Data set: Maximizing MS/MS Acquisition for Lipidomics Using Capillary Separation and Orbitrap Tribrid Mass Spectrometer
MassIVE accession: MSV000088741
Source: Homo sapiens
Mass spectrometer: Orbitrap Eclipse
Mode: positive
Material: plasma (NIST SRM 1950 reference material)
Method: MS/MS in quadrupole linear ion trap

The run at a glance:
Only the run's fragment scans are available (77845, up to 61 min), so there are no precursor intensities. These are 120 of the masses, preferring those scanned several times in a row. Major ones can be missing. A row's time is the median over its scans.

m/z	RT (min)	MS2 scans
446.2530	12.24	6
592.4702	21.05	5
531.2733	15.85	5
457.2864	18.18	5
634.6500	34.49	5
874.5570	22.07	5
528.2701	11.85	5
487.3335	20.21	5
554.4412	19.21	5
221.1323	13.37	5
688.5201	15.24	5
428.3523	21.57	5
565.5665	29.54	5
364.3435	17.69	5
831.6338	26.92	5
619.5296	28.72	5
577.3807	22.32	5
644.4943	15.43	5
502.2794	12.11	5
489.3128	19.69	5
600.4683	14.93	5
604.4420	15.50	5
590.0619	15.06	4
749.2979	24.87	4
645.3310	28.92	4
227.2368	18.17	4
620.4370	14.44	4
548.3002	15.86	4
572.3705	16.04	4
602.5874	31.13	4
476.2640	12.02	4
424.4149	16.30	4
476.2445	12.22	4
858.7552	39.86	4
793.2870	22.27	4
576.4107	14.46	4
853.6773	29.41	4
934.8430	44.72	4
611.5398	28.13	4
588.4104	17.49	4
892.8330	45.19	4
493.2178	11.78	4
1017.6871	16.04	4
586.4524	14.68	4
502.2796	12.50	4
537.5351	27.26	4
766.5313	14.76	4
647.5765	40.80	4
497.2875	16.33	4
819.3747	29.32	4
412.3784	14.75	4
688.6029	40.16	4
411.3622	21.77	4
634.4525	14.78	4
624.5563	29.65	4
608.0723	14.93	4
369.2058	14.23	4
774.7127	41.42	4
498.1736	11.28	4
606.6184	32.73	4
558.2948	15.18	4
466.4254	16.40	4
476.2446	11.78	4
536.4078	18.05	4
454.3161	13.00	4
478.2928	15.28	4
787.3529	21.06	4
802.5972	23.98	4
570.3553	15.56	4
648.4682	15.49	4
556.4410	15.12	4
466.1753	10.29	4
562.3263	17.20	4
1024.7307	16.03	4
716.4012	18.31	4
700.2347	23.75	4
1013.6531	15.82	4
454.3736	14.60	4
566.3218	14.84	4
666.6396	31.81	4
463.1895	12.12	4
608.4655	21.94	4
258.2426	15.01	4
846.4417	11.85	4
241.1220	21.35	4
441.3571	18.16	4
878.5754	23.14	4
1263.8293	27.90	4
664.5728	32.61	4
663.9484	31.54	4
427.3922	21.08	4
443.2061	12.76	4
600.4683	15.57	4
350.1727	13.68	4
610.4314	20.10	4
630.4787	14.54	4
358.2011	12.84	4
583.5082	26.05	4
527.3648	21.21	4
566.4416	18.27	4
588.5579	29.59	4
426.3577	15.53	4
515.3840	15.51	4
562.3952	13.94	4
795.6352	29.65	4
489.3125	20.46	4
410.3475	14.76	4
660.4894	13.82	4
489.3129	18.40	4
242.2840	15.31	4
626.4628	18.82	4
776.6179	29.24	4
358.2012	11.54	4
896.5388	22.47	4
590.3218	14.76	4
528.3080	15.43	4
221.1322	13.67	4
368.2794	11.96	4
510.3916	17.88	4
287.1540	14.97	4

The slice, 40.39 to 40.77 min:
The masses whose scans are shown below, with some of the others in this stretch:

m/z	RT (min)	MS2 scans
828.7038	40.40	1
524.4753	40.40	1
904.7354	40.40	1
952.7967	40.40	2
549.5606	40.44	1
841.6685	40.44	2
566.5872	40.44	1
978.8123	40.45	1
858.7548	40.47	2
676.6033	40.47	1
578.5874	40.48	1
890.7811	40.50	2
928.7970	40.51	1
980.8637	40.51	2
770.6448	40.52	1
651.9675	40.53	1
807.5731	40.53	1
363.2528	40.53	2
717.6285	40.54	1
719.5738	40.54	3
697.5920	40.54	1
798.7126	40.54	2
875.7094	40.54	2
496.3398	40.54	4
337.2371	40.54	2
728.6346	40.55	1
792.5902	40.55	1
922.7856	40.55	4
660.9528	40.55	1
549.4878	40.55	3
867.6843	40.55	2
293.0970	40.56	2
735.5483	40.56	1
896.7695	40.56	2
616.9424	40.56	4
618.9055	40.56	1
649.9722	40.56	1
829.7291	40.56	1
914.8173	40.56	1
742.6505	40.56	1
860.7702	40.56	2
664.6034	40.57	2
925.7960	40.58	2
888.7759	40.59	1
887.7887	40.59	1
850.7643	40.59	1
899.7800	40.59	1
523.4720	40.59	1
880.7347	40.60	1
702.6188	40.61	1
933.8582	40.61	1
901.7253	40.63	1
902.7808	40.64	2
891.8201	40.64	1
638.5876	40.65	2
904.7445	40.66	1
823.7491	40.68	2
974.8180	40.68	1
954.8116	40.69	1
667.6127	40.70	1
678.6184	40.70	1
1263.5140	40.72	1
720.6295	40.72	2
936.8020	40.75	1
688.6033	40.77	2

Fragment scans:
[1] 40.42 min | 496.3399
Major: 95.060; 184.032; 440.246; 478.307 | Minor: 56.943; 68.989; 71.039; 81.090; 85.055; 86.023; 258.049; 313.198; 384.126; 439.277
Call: Composition C24H51NO7P+; not identified further. A better scan would help confirm this.

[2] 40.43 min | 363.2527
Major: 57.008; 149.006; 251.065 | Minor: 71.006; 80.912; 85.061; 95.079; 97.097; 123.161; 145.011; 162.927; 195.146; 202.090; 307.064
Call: Composition C22H35O4+; not identified further. A better scan would help confirm this. Some main peaks are unassigned, so the spectrum may be mixed.

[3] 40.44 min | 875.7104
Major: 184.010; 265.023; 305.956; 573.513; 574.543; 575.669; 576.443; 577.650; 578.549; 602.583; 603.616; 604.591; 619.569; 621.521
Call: Ion formula probably C55H96NaO6+. Another ion of the same compound would help confirm this.

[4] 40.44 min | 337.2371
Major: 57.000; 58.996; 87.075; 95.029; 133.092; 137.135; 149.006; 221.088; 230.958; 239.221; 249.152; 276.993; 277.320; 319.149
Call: Ion formula probably C20H33O4+. Some main peaks are unassigned, so the spectrum may be mixed.

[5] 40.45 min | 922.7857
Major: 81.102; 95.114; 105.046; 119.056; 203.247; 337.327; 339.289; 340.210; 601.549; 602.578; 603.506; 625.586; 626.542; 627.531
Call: Ion formula probably C59H104NO6+.

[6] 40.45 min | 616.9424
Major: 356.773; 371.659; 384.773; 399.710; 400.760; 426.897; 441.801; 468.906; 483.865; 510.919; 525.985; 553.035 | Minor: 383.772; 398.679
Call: Reads as inorganic or metal-containing ion. (p = 0.65)

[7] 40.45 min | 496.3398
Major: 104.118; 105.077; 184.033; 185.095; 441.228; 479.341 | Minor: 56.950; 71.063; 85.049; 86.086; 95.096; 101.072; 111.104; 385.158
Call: Composition C24H51NO7P+; not identified further. A better scan would help confirm this. Some main peaks are unassigned, so the spectrum may be mixed.

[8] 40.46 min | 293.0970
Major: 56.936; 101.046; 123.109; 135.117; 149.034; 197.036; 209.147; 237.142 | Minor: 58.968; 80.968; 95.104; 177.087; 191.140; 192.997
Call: Unknown.

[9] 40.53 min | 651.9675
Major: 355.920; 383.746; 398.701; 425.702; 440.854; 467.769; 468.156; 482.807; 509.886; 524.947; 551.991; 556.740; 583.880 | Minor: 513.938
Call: Reads as inorganic or metal-containing ion. (p = 0.65)

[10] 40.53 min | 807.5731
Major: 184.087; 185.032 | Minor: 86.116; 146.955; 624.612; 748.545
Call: Probably PC 38:6, C46H80NO8P, as [M+H]+. What was isolated is the M+1 isotope of that ion. (p = 0.85)

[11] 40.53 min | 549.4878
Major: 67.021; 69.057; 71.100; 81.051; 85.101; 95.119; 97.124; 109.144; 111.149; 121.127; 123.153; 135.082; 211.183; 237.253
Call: Composition C35H65O4+; not identified further. A better scan would help confirm this.

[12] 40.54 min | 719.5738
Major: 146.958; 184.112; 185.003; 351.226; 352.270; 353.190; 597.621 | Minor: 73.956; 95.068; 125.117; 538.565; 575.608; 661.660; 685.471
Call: Ion formula probably C49H76NaO2+. A better scan would help confirm this. Some main peaks are unassigned, so the spectrum may be mixed.

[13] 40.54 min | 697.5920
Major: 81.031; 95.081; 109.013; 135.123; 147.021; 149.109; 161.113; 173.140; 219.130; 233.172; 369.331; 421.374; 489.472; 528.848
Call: Ion formula probably C49H77O2+. Another ion of the same compound would help confirm this.

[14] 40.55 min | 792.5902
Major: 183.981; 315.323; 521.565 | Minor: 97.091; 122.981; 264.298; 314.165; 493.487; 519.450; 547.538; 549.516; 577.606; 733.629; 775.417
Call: Ion formula probably C46H83NO7P+. A better scan would help confirm this.

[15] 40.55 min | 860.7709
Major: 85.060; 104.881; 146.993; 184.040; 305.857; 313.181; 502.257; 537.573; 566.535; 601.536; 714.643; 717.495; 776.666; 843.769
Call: Ion formula probably C54H102NO6+. Some main peaks are unassigned, so the spectrum may be mixed.

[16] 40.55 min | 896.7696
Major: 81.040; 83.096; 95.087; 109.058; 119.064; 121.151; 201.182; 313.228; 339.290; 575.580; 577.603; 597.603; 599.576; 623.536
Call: Composition C57H102NO6+; not identified further.

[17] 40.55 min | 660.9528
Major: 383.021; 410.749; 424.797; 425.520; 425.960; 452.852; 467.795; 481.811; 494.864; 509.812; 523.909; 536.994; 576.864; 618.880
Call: Reads as inorganic or metal-containing ion. (p = 0.65)

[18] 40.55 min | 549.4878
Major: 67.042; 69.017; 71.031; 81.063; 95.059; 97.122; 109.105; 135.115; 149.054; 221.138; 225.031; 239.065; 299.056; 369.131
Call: Composition C35H65O4+; not identified further. A better scan would help confirm this. Some main peaks are unassigned, so the spectrum may be mixed.

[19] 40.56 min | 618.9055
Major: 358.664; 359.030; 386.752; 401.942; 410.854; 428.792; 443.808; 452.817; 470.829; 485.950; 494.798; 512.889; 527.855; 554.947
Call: Reads as inorganic or metal-containing ion. (p = 0.65)

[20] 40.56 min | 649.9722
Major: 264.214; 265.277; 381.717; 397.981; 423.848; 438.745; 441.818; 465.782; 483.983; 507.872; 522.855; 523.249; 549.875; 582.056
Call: Reads as inorganic or metal-containing ion. (p = 0.65)

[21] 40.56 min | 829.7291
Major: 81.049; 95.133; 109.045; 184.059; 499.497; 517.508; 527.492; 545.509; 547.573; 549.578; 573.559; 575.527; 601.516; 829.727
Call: Ion formula probably C53H97O6+. Another ion of the same compound would help confirm this.

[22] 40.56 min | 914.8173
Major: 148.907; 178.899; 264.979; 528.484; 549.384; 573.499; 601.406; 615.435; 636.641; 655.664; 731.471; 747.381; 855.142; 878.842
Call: Ion formula probably C58H108NO6+. Some main peaks are unassigned, so the spectrum may be mixed.

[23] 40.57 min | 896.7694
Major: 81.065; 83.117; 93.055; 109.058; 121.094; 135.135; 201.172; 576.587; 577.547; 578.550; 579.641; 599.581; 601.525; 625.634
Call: Composition C57H102NO6+; not identified further.

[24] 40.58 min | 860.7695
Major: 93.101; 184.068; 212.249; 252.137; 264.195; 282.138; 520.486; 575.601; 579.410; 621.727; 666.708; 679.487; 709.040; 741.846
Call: Ion formula probably C54H102NO6+. Some main peaks are unassigned, so the spectrum may be mixed.

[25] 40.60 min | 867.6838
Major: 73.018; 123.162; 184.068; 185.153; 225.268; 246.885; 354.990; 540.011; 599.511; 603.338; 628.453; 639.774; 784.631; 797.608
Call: Ion formula probably C53H96KO6+. Another ion of the same compound would help confirm this. Some main peaks are unassigned, so the spectrum may be mixed.

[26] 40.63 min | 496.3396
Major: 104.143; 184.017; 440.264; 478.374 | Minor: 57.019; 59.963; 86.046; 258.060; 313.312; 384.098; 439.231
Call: Composition C24H51NO7P+; not identified further. A better scan would help confirm this.

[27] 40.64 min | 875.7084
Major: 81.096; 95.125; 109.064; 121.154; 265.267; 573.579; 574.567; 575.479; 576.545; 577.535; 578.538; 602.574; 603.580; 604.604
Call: Ion formula probably C55H96NaO6+.
Annotated peaks:
  109.064 C7H9O+
  578.538 C39H71NaO+•

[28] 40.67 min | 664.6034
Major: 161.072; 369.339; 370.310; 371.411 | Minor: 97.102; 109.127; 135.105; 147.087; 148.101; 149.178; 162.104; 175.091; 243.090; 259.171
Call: Composition C45H78NO2+; not identified further. (p = 0.97). Likely class: Steroids and steroid derivatives. A better scan would help confirm this.
Annotated peaks:
  369.339 C26H43N+•
  370.310 C25H40NO+

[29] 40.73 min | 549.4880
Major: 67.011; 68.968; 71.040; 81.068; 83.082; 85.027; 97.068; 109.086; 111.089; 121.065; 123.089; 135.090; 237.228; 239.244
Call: Ion formula probably C35H65O4+.

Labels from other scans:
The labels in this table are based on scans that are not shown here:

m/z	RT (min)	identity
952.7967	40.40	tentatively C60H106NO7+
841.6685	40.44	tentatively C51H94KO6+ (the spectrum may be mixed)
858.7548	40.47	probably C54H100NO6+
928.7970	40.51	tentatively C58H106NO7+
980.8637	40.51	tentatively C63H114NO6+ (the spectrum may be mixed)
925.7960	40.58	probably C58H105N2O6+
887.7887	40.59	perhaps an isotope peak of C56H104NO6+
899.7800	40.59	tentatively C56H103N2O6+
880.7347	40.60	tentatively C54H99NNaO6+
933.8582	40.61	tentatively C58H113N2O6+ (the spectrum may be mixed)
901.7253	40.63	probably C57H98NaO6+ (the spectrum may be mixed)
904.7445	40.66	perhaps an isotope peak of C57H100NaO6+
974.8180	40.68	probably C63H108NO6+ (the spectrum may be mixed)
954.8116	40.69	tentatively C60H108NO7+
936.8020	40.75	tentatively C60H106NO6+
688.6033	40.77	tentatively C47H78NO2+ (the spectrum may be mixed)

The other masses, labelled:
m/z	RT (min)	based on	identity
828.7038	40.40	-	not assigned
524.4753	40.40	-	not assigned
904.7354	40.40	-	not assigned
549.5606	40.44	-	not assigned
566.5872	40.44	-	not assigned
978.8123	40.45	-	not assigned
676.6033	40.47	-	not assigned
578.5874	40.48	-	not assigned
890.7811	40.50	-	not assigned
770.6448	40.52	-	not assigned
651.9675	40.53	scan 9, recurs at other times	probably an inorganic or metal-containing ion (perhaps background, or a peak's tail)
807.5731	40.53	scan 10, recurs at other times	perhaps an isotope peak of C46H81NO8P+ (perhaps background, or a peak's tail)
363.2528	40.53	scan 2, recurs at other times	probably C22H35O4+ (the spectrum may be mixed) (perhaps background, or a peak's tail)
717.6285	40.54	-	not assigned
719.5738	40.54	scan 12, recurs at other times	tentatively C49H76NaO2+ (the spectrum may be mixed) (perhaps background, or a peak's tail)
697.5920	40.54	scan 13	tentatively C49H77O2+
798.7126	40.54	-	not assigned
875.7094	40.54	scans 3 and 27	tentatively C55H96NaO6+
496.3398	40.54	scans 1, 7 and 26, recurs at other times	probably C24H51NO7P+ (perhaps background, or a peak's tail)
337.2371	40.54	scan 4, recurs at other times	tentatively C20H33O4+ (the spectrum may be mixed) (perhaps background, or a peak's tail)
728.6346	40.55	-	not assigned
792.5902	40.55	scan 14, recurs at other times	tentatively C46H83NO7P+ (perhaps background, or a peak's tail)
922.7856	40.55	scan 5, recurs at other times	tentatively C59H104NO6+ (perhaps background, or a peak's tail)
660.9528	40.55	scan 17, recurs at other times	probably an inorganic or metal-containing ion (perhaps background, or a peak's tail)
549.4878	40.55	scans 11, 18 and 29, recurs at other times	probably C35H65O4+ (perhaps background, or a peak's tail)
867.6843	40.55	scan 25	tentatively C53H96KO6+ (the spectrum may be mixed)
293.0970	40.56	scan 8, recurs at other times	not assigned (perhaps background, or a peak's tail)
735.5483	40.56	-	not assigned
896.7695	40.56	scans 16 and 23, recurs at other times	probably C57H102NO6+ (perhaps background, or a peak's tail)
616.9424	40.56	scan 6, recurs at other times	probably an inorganic or metal-containing ion (perhaps background, or a peak's tail)
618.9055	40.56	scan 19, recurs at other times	probably an inorganic or metal-containing ion (perhaps background, or a peak's tail)
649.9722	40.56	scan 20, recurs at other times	probably an inorganic or metal-containing ion (perhaps background, or a peak's tail)
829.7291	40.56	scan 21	tentatively C53H97O6+
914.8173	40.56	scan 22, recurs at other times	tentatively C58H108NO6+ (the spectrum may be mixed) (perhaps background, or a peak's tail)
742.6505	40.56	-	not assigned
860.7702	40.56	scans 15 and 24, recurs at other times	tentatively C54H102NO6+ (the spectrum may be mixed) (perhaps background, or a peak's tail)
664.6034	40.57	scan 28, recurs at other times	probably C45H78NO2+ (perhaps background, or a peak's tail)
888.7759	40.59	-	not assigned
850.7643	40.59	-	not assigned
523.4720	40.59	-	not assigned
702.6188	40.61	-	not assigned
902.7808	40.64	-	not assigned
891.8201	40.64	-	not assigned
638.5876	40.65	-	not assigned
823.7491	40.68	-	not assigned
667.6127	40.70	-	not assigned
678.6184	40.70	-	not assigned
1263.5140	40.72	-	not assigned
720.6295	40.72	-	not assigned